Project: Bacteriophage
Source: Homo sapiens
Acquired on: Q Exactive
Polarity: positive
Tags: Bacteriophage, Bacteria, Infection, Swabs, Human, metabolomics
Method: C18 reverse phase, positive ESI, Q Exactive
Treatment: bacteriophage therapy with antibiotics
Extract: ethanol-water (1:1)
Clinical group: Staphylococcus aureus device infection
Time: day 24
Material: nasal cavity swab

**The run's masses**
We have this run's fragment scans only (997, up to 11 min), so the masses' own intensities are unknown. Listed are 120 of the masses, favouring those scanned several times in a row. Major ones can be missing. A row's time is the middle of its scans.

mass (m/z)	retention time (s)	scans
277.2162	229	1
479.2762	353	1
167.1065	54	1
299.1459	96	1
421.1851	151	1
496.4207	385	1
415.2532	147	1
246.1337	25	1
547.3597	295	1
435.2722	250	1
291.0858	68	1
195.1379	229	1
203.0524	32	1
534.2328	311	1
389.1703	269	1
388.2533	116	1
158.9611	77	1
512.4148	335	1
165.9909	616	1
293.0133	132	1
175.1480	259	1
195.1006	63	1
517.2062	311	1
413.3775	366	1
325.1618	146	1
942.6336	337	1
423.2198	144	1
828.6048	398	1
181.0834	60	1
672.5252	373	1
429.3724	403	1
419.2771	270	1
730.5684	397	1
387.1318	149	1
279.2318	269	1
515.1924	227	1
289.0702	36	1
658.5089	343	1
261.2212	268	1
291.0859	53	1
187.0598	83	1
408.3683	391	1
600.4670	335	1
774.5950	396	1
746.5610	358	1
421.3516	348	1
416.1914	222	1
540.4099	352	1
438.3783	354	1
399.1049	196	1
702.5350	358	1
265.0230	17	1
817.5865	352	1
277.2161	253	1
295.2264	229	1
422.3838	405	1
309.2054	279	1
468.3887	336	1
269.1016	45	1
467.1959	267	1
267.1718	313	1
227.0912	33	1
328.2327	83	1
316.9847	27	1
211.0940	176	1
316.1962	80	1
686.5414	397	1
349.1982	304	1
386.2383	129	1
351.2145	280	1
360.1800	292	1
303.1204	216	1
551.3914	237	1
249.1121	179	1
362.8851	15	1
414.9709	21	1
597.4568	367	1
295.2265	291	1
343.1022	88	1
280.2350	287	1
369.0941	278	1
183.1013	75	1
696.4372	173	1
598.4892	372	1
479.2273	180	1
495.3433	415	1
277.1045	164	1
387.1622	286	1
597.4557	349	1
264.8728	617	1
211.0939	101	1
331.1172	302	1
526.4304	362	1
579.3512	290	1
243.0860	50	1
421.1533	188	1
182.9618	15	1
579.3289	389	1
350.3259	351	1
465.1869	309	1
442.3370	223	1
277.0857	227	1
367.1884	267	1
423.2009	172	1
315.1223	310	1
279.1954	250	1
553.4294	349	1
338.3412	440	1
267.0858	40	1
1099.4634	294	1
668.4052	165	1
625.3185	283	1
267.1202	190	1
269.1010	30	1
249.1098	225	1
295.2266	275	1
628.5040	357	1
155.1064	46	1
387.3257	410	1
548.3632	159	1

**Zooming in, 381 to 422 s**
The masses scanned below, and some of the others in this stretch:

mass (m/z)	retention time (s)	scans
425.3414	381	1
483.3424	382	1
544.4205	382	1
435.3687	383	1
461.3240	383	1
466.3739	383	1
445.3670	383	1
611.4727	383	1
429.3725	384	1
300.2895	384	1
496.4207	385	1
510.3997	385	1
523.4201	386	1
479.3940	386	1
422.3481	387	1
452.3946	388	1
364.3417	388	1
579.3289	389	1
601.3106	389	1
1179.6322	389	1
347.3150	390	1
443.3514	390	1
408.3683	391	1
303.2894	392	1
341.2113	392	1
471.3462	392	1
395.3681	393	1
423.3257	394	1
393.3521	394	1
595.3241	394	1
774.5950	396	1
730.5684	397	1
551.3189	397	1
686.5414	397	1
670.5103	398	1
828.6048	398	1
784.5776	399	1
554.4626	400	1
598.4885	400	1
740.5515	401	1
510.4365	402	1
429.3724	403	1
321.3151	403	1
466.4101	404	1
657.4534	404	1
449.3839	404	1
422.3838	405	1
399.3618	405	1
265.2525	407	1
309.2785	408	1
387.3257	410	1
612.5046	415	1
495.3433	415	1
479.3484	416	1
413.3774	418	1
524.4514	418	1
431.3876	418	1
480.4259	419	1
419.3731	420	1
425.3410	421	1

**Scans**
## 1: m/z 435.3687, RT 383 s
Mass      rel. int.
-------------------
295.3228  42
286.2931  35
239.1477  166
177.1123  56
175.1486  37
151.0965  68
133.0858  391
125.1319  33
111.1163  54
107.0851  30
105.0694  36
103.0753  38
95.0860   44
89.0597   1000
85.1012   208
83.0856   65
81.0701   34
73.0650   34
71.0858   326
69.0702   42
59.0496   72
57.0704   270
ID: Tentatively CCCCCCCCCCCCCCOCCOCCOCCOCCOCCO or a related isomer (C24H50O6, [M+H]+). Confidence 0.53.
Assigned peaks:
151.0965 C6H15O4+
111.1163 C8H15+
95.0860 C7H11+
85.1012 C6H13+
83.0856 C6H11+
71.0858 C5H11+
69.0702 C5H9+
59.0496 C3H7O+
57.0704 C4H9+

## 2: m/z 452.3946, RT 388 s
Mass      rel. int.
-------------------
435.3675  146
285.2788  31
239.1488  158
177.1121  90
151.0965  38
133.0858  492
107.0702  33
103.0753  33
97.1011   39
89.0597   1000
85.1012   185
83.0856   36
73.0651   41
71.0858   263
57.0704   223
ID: Appears at about the same time as scan 1, and together they fit one molecule, C24H50O6, as [M+H]+ there and [M+NH4]+ here. Tentatively CCCCCCCCCCCCCCOCCOCCOCCOCCOCCO or a related isomer (C24H50O6, [M+NH4]+). Confidence 0.55.
Assigned peaks:
435.3675 C24H51O6+ loss of NH3
239.1488 C10H23O6+
85.1012 C6H13+
73.0651 C4H9O+
71.0858 C5H11+
57.0704 C4H9+

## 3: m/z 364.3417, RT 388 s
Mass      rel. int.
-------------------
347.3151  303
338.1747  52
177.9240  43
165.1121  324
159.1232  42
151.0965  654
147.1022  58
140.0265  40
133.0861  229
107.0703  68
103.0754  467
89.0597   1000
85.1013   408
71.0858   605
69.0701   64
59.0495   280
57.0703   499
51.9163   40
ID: Tentatively 2-[2-(2-tetradecoxyethoxy)ethoxy]ethanol, CCCCCCCCCCCCCCOCCOCCOCCO or a related isomer (C20H42O4, [M+NH4]+). Confidence 0.53. Likely class: Organooxygen compounds.
Assigned peaks:
347.3151 C20H43O4+ loss of NH3
165.1121 C7H17O4+ loss of C13H29N
151.0965 C6H15O4+
147.1022 C7H15O3+
107.0703 C4H11O3+
103.0754 C5H11O2+
85.1013 C6H13+
71.0858 C5H11+
69.0701 C5H9+
59.0495 C3H7O+
57.0703 C4H9+

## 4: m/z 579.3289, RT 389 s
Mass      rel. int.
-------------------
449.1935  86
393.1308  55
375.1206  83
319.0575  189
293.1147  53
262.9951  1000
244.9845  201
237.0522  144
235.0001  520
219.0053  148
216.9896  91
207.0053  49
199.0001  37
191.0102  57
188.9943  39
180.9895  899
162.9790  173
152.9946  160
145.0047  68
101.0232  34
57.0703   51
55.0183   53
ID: Best ion formula, uncertain: C28H52O10P+. Confidence 0.67.
Assigned peaks:
449.1935 C20H34O9P+ loss of C8H18O
393.1308 C16H26O9P+ loss of C12H26O
293.1147 C12H22O6P+
262.9951 C8H8O8P+
244.9845 C8H6O7P+
237.0522 C8H14O6P+
235.0001 C7H8O7P+
219.0053 C7H8O6P+
216.9896 C7H6O6P+
207.0053 C6H8O6P+
191.0102 C6H8O5P+
180.9895 C4H6O6P+
162.9790 C4H4O5P+
152.9946 C3H6O5P+
145.0047 C5H6O3P+
57.0703 C4H9+
55.0183 C3H3O+

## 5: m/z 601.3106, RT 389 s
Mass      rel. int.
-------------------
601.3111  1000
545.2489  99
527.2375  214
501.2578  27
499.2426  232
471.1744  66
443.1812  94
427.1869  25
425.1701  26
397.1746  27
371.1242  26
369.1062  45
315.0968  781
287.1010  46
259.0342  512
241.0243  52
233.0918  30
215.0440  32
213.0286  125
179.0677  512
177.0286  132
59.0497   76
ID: Likely formula C28H51O10P ([M+Na]+, ion C28H51NaO10P+). Confidence 0.82.
Assigned peaks:
601.3111 C28H51NaO10P+ (precursor)
545.2489 C24H43NaO10P+ loss of C4H8
527.2375 C24H41NaO9P+ loss of C4H10O
499.2426 C23H41NaO8P+ loss of C5H10O2
471.1744 C20H33NaO9P+ loss of C8H18O
443.1812 C19H33NaO8P+ loss of C9H18O2
369.1062 C15H23NaO7P+
315.0968 C12H21NaO6P+
287.1010 C11H21NaO5P+
259.0342 C8H13NaO6P+
241.0243 C8H11NaO5P+
215.0440 C7H13NaO4P+
213.0286 C7H11NaO4P+
179.0677 C8H12NaO3+
177.0286 C4H11NaO4P+
59.0497 C3H7O+

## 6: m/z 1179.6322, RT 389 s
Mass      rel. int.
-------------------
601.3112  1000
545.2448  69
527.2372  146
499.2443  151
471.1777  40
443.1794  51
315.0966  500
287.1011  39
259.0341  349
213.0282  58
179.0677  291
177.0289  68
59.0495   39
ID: Elutes with scan 5, and together they fit one molecule, C28H51O10P, as [M+Na]+ there and [2M+Na]+ here. The ion is then C56H102NaO20P2+.
Assigned peaks:
315.0966 C12H21NaO6P+
259.0341 C8H13NaO6P+
213.0282 C7H11NaO4P+
179.0677 C8H12NaO3+
177.0289 C4H11NaO4P+

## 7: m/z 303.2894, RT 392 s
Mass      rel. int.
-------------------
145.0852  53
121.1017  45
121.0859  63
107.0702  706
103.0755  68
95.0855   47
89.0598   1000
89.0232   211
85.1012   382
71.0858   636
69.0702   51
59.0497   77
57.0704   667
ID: Tentatively 2-(2-tetradecoxyethoxy)ethanol, CCCCCCCCCCCCCCOCCOCCO or a related isomer (C18H38O3, [M+H]+). Confidence 0.57.
Assigned peaks:
121.1017 C9H13+
121.0859 C5H13O3+ loss of C13H26
107.0702 C4H11O3+ loss of C14H28
103.0755 C5H11O2+
95.0855 C7H11+
85.1012 C6H13+
71.0858 C5H11+
69.0702 C5H9+
59.0497 C3H7O+
57.0704 C4H9+

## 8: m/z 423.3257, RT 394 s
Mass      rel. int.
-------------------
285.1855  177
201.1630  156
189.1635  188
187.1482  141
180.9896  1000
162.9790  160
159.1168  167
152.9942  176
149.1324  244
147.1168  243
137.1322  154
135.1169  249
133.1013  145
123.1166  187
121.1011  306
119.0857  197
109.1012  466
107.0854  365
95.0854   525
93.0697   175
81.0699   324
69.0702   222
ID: Low-mass fragments fit 159.1168 C12H15+, 149.1324 C11H17+, 147.1168 C11H15+, 137.1322 C10H17+, 135.1169 C10H15+, 133.1013 C10H13+, 123.1166 C9H15+, 121.1011 C9H13+, 119.0857 C9H11+, 109.1012 C8H13+, 107.0854 C8H11+, 95.0854 C7H11+, 93.0697 C7H9+, 81.0699 C6H9+, 69.0702 C5H9+. No confident formula. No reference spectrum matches.

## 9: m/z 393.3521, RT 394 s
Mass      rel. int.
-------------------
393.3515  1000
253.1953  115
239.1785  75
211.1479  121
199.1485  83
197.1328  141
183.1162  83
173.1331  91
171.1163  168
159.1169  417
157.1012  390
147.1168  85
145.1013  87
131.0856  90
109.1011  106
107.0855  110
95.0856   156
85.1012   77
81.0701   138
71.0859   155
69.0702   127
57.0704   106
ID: Best ion formula, uncertain: C29H45+. Another ion of the same compound would help confirm this. Confidence 0.77.
Assigned peaks:
393.3515 C29H45+ (precursor)
253.1953 C19H25+ loss of C10H20
239.1785 C18H23+ loss of C11H22
211.1479 C16H19+ loss of C13H26
199.1485 C15H19+ loss of C14H26
197.1328 C15H17+ loss of C14H28
183.1162 C14H15+
173.1331 C13H17+
171.1163 C13H15+
159.1169 C12H15+
157.1012 C12H13+
147.1168 C11H15+
145.1013 C11H13+
131.0856 C10H11+
109.1011 C8H13+
107.0855 C8H11+
95.0856 C7H11+
85.1012 C6H13+
81.0701 C6H9+
71.0859 C5H11+
69.0702 C5H9+
57.0704 C4H9+

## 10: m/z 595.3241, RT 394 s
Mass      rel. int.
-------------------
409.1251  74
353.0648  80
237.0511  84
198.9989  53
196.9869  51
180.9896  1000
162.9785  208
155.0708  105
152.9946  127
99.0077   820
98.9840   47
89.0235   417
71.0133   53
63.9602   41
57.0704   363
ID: Best ion formula, uncertain: C28H52O11P+. Confidence 0.65.
Assigned peaks:
409.1251 C16H26O10P+ loss of C12H26O
180.9896 C4H6O6P+
162.9785 C4H4O5P+
155.0708 C8H11O3+
152.9946 C3H6O5P+
99.0077 C4H3O3+
98.9840 H4O4P+
89.0235 C3H5O3+
71.0133 C3H3O2+
57.0704 C4H9+

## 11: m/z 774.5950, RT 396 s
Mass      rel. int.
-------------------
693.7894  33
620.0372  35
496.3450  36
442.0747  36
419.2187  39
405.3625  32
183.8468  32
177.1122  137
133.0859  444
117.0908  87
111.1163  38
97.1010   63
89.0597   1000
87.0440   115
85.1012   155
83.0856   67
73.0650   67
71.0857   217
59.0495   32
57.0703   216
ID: Tentatively CCCCCCCCCCCCCCCOCCOCCOCCOCCOCCOCCOCCOCCOCCOCCOCCOCCO or a related isomer (C39H80O13, [M+NH4]+). Confidence 0.55.
Assigned peaks:
177.1122 C8H17O4+
133.0859 C6H13O3+
117.0908 C6H13O2+
97.1010 C7H13+
89.0597 C4H9O2+
87.0440 C4H7O2+
85.1012 C6H13+
83.0856 C6H11+
73.0650 C4H9O+
71.0857 C5H11+
57.0703 C4H9+

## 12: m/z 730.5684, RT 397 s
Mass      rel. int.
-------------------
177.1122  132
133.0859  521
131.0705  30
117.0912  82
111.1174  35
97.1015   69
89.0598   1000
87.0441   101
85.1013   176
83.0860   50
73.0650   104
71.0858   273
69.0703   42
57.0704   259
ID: Tentatively CCCCCCCCCCCCCCCOCCOCCOCCOCCOCCOCCOCCOCCOCCOCCOCCO or a related isomer (C37H76O12, [M+NH4]+). Confidence 0.53.
Assigned peaks:
177.1122 C8H17O4+
133.0859 C6H13O3+
117.0912 C6H13O2+
97.1015 C7H13+
89.0598 C4H9O2+
87.0441 C4H7O2+
85.1013 C6H13+
83.0860 C6H11+
73.0650 C4H9O+
71.0858 C5H11+
69.0703 C5H9+
57.0704 C4H9+

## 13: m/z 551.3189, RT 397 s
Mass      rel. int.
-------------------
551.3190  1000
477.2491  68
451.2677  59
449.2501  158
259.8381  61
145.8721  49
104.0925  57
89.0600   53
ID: Likely formula C28H48O9 ([M+Na]+, ion C28H48NaO9+). Another ion of the same compound would help confirm this. Confidence 0.82.
Assigned peaks:
551.3190 C28H48NaO9+ (precursor)
449.2501 C23H38NaO7+ loss of C5H10O2
89.0600 C4H9O2+

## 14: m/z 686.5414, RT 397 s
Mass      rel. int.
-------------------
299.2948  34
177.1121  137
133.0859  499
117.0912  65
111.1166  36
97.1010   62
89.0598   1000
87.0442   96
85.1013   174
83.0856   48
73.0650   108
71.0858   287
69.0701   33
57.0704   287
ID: Tentatively CCCCCCCCCCCCCCCOCCOCCOCCOCCOCCOCCOCCOCCOCCOCCO or a related isomer (C35H72O11, [M+NH4]+). Confidence 0.52. Likely class: Organooxygen compounds.
Possible structures for C35H72O11 [M+NH4]+ (probability):
CCCCCCCCCCCCCCCOCCOCCOCCOCCOCCOCCOCCOCCOCCOCCO 0.40
something else 0.60
Assigned peaks:
177.1121 C8H17O4+
133.0859 C6H13O3+
117.0912 C6H13O2+
97.1010 C7H13+
89.0598 C4H9O2+
87.0442 C4H7O2+
85.1013 C6H13+
83.0856 C6H11+
73.0650 C4H9O+
71.0858 C5H11+
57.0704 C4H9+

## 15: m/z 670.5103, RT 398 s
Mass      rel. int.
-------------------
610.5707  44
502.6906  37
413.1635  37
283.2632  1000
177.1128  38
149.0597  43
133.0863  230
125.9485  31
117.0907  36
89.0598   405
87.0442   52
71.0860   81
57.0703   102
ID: [M+NH4]+ of C34H68O11; probably CCCCCCCCCCCCCCCC(=O)OCCOCCOCCOCCOCCOCCOCCOCCOCCO or a near isomer. Confidence 0.73. Likely class: Fatty Acyls.
Assigned peaks:
283.2632 C18H35O2+
149.0597 C9H9O2+
133.0863 C6H13O3+
89.0598 C4H9O2+
87.0442 C4H7O2+
71.0860 C5H11+
57.0703 C4H9+

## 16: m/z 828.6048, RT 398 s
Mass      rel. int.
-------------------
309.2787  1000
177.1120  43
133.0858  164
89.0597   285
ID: Tentatively CCCCCCCCC=CCCCCCCCC(=O)OCCOCCOCCOCCOCCOCCOCCOCCOCCOCCOCCOCCO or a related isomer (C42H82O14, [M+NH4]+). Confidence 0.68.
Assigned peaks:
309.2787 C20H37O2+
177.1120 C8H17O4+
133.0858 C6H13O3+
89.0597 C4H9O2+

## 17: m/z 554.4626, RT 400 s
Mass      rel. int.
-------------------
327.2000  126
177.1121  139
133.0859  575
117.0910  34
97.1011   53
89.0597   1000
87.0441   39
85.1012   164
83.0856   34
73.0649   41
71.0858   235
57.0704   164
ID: Tentatively CCCCCCCCCCCCCCCOCCOCCOCCOCCOCCOCCOCCO or a related isomer (C29H60O8, [M+NH4]+). Confidence 0.65.
Assigned peaks:
97.1011 C7H13+
85.1012 C6H13+
73.0649 C4H9O+
71.0858 C5H11+
57.0704 C4H9+

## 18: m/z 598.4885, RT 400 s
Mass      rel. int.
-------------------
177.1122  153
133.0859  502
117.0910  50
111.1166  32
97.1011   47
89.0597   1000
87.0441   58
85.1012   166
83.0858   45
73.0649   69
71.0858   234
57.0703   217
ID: Tentatively CCCCCCCCCCCCCCCOCCOCCOCCOCCOCCOCCOCCOCCO or a related isomer (C31H64O9, [M+NH4]+). Confidence 0.65.
Assigned peaks:
117.0910 C6H13O2+
97.1011 C7H13+
87.0441 C4H7O2+
85.1012 C6H13+
83.0858 C6H11+
73.0649 C4H9O+
71.0858 C5H11+
57.0703 C4H9+

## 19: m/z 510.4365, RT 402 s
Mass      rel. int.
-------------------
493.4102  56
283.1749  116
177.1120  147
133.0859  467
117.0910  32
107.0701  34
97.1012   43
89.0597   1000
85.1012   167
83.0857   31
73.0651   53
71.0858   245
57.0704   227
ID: Tentatively CCCCCCCCCCCCCCCOCCOCCOCCOCCOCCOCCO or a related isomer (C27H56O7, [M+NH4]+). Confidence 0.65. Likely class: Organooxygen compounds.
Assigned peaks:
493.4102 C27H57O7+ loss of NH3
283.1749 C12H27O7+
97.1012 C7H13+
85.1012 C6H13+
73.0651 C4H9O+
71.0858 C5H11+
57.0704 C4H9+

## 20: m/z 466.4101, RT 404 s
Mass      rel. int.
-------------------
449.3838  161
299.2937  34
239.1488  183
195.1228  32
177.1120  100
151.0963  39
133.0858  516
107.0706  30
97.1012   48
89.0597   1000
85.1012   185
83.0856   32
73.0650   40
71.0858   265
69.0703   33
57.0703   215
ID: Tentatively CCCCCCCCCCCCCCCOCCOCCOCCOCCOCCO or a related isomer (C25H52O6, [M+NH4]+). Confidence 0.55. Likely class: Organooxygen compounds.
Assigned peaks:
449.3838 C25H53O6+ loss of NH3
239.1488 C10H23O6+
97.1012 C7H13+
85.1012 C6H13+
71.0858 C5H11+
57.0703 C4H9+

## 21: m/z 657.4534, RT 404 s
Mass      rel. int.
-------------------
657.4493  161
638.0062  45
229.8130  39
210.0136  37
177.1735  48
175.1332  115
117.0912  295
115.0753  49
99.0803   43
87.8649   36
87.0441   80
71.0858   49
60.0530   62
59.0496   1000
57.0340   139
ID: Likely formula C34H66O10 ([M+Na]+, ion C34H66NaO10+). Another ion of the same compound would help confirm this. Confidence 0.81.
Assigned peaks:
657.4493 C34H66NaO10+ (precursor)
175.1332 C9H19O3+
117.0912 C6H13O2+
115.0753 C6H11O2+
99.0803 C6H11O+
87.0441 C4H7O2+
71.0858 C5H11+
59.0496 C3H7O+
57.0340 C3H5O+

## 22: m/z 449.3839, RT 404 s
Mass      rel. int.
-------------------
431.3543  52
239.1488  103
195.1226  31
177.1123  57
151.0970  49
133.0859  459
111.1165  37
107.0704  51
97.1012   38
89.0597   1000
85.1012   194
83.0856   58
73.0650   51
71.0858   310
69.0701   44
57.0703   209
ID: Appears at about the same time as scan 20, and together they fit one molecule, C25H52O6, as [M+NH4]+ there and [M+H]+ here. Tentatively CCCCCCCCCCCCCCCOCCOCCOCCOCCOCCO or a related isomer (C25H52O6, [M+H]+). Confidence 0.63.
Assigned peaks:
239.1488 C10H23O6+
151.0970 C6H15O4+
107.0704 C4H11O3+
85.1012 C6H13+
83.0856 C6H11+
73.0650 C4H9O+
71.0858 C5H11+
69.0701 C5H9+
57.0703 C4H9+

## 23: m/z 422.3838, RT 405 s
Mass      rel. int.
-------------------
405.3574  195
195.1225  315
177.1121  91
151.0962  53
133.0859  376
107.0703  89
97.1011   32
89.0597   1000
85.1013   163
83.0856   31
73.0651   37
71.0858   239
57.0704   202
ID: [M+NH4]+ of C23H48O5; probably 2-[2-[2-(2-pentadecoxyethoxy)ethoxy]ethoxy]ethanol, CCCCCCCCCCCCCCCOCCOCCOCCOCCO or a near isomer. Confidence 0.71.
Assigned peaks:
405.3574 C23H49O5+ loss of NH3
195.1225 C8H19O5+
151.0962 C6H15O4+
107.0703 C4H11O3+
85.1013 C6H13+
71.0858 C5H11+
57.0704 C4H9+

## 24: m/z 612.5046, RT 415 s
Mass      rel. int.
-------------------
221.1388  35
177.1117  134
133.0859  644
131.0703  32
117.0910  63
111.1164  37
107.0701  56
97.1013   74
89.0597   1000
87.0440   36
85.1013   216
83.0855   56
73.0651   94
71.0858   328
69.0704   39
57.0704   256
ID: Tentatively CCCCCCCCCCCCOCCOCCOCCOCCOCCOCCOCCOCCOCCCC or a related isomer (C32H66O9, [M+NH4]+). Confidence 0.63.
Assigned peaks:
117.0910 C6H13O2+
107.0701 C4H11O3+
97.1013 C7H13+
85.1013 C6H13+
83.0855 C6H11+
73.0651 C4H9O+
71.0858 C5H11+
57.0704 C4H9+

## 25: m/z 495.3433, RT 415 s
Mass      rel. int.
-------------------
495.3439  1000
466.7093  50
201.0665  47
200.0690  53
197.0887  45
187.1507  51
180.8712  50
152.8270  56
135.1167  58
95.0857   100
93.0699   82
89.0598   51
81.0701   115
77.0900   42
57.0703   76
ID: Best ion formula, uncertain: C30H48NaO4+. Confidence 0.79.
Possible structures for C30H48O4 [M+Na]+ (probability):
(3beta,23xi)-3,23-Dihydroxycycloart-24-en-26-oic acid, CC(=CC(O)CC(C)C1CCC2(C)C3CCC4C(C)(C)C(O)CCC45CC35CCC12C)C(=O)O 0.10
27-Hydroxyisomangiferolic acid, CC(CCC=C(CO)C(=O)O)C1CCC2(C)C3CCC4C(C)(C)C(O)CCC45CC35CCC12C 0.05
CC(=CCCC(C)C1CCC2(C)C3=CCC4C(C)(C)C(O)CCC4(C)C3CCC12C)C(=O)OO 0.04
3,22-Dihydroxycycloart-24-en-26-oic acid, CC(=CCC(O)C(C)C1CCC2(C)C3CCC4C(C)(C)C(O)CCC45CC35CCC12C)C(=O)O 0.04
something else 0.77
Assigned peaks:
495.3439 C30H48NaO4+ (precursor)
135.1167 C10H15+
95.0857 C7H11+
93.0699 C7H9+
81.0701 C6H9+
57.0703 C4H9+

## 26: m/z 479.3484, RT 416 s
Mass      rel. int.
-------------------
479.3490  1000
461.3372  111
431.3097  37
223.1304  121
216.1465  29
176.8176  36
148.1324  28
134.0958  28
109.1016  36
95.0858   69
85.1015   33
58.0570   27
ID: Best ion formula, uncertain: C30H48NaO3+. Confidence 0.51.
Possible structures for C30H48O3 [M+Na]+ (probability):
kansenonol, CC(CC=CC(C)(C)O)C1CCC2(C)C3=C(CCC12C)C1(C)CCC(O)C(C)(C)C1CC3=O 0.20
something else 0.80
Assigned peaks:
479.3490 C30H48NaO3+ (precursor)
461.3372 C30H46NaO2+ loss of H2O
223.1304 C11H20NaO3+
109.1016 C8H13+
95.0858 C7H11+
85.1015 C6H13+

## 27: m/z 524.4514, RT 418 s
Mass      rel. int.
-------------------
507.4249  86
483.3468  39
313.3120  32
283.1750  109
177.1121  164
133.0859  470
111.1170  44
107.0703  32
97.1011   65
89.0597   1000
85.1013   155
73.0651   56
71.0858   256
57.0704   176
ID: Tentatively CCCCCCCCCCCCCCCCOCCOCCOCCOCCOCCOCCO or a related isomer (C28H58O7, [M+NH4]+). Confidence 0.65. Likely class: Organooxygen compounds.
Assigned peaks:
507.4249 C28H59O7+ loss of NH3
283.1750 C12H27O7+
111.1170 C8H15+
97.1011 C7H13+
85.1013 C6H13+
73.0651 C4H9O+
71.0858 C5H11+
57.0704 C4H9+

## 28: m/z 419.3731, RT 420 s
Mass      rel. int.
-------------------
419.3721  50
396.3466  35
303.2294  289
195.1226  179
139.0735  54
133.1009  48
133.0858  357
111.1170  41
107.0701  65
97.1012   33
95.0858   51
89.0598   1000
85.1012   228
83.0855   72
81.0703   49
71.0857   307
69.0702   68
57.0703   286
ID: Tentatively 2-[2-[2-(2-hexadecoxyethoxy)ethoxy]ethoxy]ethanol, CCCCCCCCCCCCCCCCOCCOCCOCCOCCO or a related isomer (C24H50O5, [M+H]+). Confidence 0.64.
Assigned peaks:
419.3721 C24H51O5+ (precursor)
195.1226 C8H19O5+
133.1009 C10H13+
111.1170 C8H15+
107.0701 C4H11O3+
95.0858 C7H11+
85.1012 C6H13+
83.0855 C6H11+
81.0703 C6H9+
71.0857 C5H11+
69.0702 C5H9+
57.0703 C4H9+

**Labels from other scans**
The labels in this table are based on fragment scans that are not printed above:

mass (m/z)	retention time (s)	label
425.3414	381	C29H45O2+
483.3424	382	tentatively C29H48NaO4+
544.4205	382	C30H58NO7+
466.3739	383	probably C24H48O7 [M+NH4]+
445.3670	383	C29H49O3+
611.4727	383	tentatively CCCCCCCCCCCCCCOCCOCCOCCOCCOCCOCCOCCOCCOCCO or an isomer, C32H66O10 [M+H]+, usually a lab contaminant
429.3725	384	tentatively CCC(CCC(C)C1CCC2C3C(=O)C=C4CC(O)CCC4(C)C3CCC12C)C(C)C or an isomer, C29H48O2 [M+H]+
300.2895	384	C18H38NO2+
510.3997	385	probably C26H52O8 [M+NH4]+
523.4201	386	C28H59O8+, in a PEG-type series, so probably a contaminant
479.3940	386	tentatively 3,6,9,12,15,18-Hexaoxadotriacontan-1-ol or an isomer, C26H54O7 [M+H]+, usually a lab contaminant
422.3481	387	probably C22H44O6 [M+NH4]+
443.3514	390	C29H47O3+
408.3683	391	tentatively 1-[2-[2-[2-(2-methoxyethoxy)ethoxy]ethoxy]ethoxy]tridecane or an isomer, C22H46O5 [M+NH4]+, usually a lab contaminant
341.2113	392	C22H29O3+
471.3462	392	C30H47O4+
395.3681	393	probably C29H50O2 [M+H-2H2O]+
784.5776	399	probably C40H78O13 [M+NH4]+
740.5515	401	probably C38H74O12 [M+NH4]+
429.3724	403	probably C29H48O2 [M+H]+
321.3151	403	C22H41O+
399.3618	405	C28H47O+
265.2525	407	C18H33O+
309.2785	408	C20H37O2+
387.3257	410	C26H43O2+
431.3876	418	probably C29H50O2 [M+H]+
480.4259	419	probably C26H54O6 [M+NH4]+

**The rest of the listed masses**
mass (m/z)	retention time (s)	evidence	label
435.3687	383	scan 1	tentatively CCCCCCCCCCCCCCOCCOCCOCCOCCOCCO or an isomer, C24H50O6 [M+H]+, usually a lab contaminant
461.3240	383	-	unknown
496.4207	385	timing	probably [M+NH4]+ of the molecule that gives 479.3940 (tentatively 3,6,9,12,15,18-Hexaoxadotriacontan-1-ol or an isomer), usually a lab contaminant
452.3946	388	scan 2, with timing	probably [M+NH4]+ of the molecule that gives 435.3687 (tentatively CCCCCCCCCCCCCCOCCOCCOCCOCCOCCO or an isomer), usually a lab contaminant
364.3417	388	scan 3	tentatively 2-[2-(2-tetradecoxyethoxy)ethoxy]ethanol or an isomer, C20H42O4 [M+NH4]+, usually a lab contaminant
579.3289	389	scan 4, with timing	probably [M+H]+ of the molecule that gives 601.3106 (C28H51O10P)
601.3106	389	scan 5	probably C28H51O10P [M+Na]+
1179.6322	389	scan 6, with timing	probably [2M+Na]+ of the molecule that gives 601.3106 (C28H51O10P)
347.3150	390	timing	probably [M+H]+ of the molecule that gives 364.3417 (tentatively 2-[2-(2-tetradecoxyethoxy)ethoxy]ethanol or an isomer), usually a lab contaminant
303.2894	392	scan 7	tentatively 2-(2-tetradecoxyethoxy)ethanol or an isomer, C18H38O3 [M+H]+, usually a lab contaminant
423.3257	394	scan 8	unknown
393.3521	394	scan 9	tentatively C29H45+
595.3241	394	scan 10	tentatively C28H52O11P+
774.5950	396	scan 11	tentatively CCCCCCCCCCCCCCCOCCOCCOCCOCCOCCOCCOCCOCCOCCOCCOCCOCCO or an isomer, C39H80O13 [M+NH4]+, usually a lab contaminant
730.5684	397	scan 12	tentatively CCCCCCCCCCCCCCCOCCOCCOCCOCCOCCOCCOCCOCCOCCOCCOCCO or an isomer, C37H76O12 [M+NH4]+, usually a lab contaminant
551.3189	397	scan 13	probably C28H48O9 [M+Na]+
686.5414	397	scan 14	tentatively CCCCCCCCCCCCCCCOCCOCCOCCOCCOCCOCCOCCOCCOCCOCCO or an isomer, C35H72O11 [M+NH4]+, usually a lab contaminant
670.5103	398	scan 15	likely CCCCCCCCCCCCCCCC(=O)OCCOCCOCCOCCOCCOCCOCCOCCOCCO or an isomer, C34H68O11 [M+NH4]+, usually a lab contaminant
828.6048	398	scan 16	tentatively CCCCCCCCC=CCCCCCCCC(=O)OCCOCCOCCOCCOCCOCCOCCOCCOCCOCCOCCOCCO or an isomer, C42H82O14 [M+NH4]+, usually a lab contaminant
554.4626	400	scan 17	tentatively CCCCCCCCCCCCCCCOCCOCCOCCOCCOCCOCCOCCO or an isomer, C29H60O8 [M+NH4]+, usually a lab contaminant
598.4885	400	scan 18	tentatively CCCCCCCCCCCCCCCOCCOCCOCCOCCOCCOCCOCCOCCO or an isomer, C31H64O9 [M+NH4]+, usually a lab contaminant
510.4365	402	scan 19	tentatively CCCCCCCCCCCCCCCOCCOCCOCCOCCOCCOCCO or an isomer, C27H56O7 [M+NH4]+, usually a lab contaminant
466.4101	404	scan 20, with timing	probably [M+NH4]+ of the molecule that gives 449.3839 (tentatively CCCCCCCCCCCCCCCOCCOCCOCCOCCOCCO or an isomer), usually a lab contaminant
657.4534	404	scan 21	probably C34H66O10 [M+Na]+
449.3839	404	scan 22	tentatively CCCCCCCCCCCCCCCOCCOCCOCCOCCOCCO or an isomer, C25H52O6 [M+H]+, usually a lab contaminant
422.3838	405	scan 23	likely 2-[2-[2-(2-pentadecoxyethoxy)ethoxy]ethoxy]ethanol or an isomer, C23H48O5 [M+NH4]+, usually a lab contaminant
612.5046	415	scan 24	tentatively CCCCCCCCCCCCOCCOCCOCCOCCOCCOCCOCCOCCOCCCC or an isomer, C32H66O9 [M+NH4]+, usually a lab contaminant
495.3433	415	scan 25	tentatively C30H48NaO4+
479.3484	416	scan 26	tentatively C30H48NaO3+
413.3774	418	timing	probably [M+H-H2O]+ of the molecule that gives 431.3876 (C29H50O2)
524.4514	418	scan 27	tentatively CCCCCCCCCCCCCCCCOCCOCCOCCOCCOCCOCCO or an isomer, C28H58O7 [M+NH4]+, usually a lab contaminant
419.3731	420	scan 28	tentatively 2-[2-[2-(2-hexadecoxyethoxy)ethoxy]ethoxy]ethanol or an isomer, C24H50O5 [M+H]+, usually a lab contaminant
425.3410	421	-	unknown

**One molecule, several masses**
- At 383 s, 2 masses probably come from one molecule, tentatively CCCCCCCCCCCCCCOCCOCCOCCOCCOCCO or an isomer (C24H50O6), usually a lab contaminant: 435.3687 [M+H]+ and 452.3946 [M+NH4]+.
- At 386 s, 2 masses probably come from one molecule, tentatively 3,6,9,12,15,18-Hexaoxadotriacontan-1-ol or an isomer (C26H54O7), usually a lab contaminant: 479.3940 [M+H]+ and 496.4207 [M+NH4]+.
- At 388 s, 2 masses probably come from one molecule, tentatively 2-[2-(2-tetradecoxyethoxy)ethoxy]ethanol or an isomer (C20H42O4), usually a lab contaminant: 364.3417 [M+NH4]+ and 347.3150 [M+H]+.
- At 389 s, 3 masses probably come from one molecule, C28H51O10P: 601.3106 [M+Na]+, 579.3289 [M+H]+ and 1179.6322 [2M+Na]+.
- At 404 s, 2 masses probably come from one molecule, tentatively CCCCCCCCCCCCCCCOCCOCCOCCOCCOCCO or an isomer (C25H52O6), usually a lab contaminant: 449.3839 [M+H]+ and 466.4101 [M+NH4]+.
- At 418 s, 2 masses probably come from one molecule, C29H50O2: 431.3876 [M+H]+ and 413.3774 [M+H-H2O]+.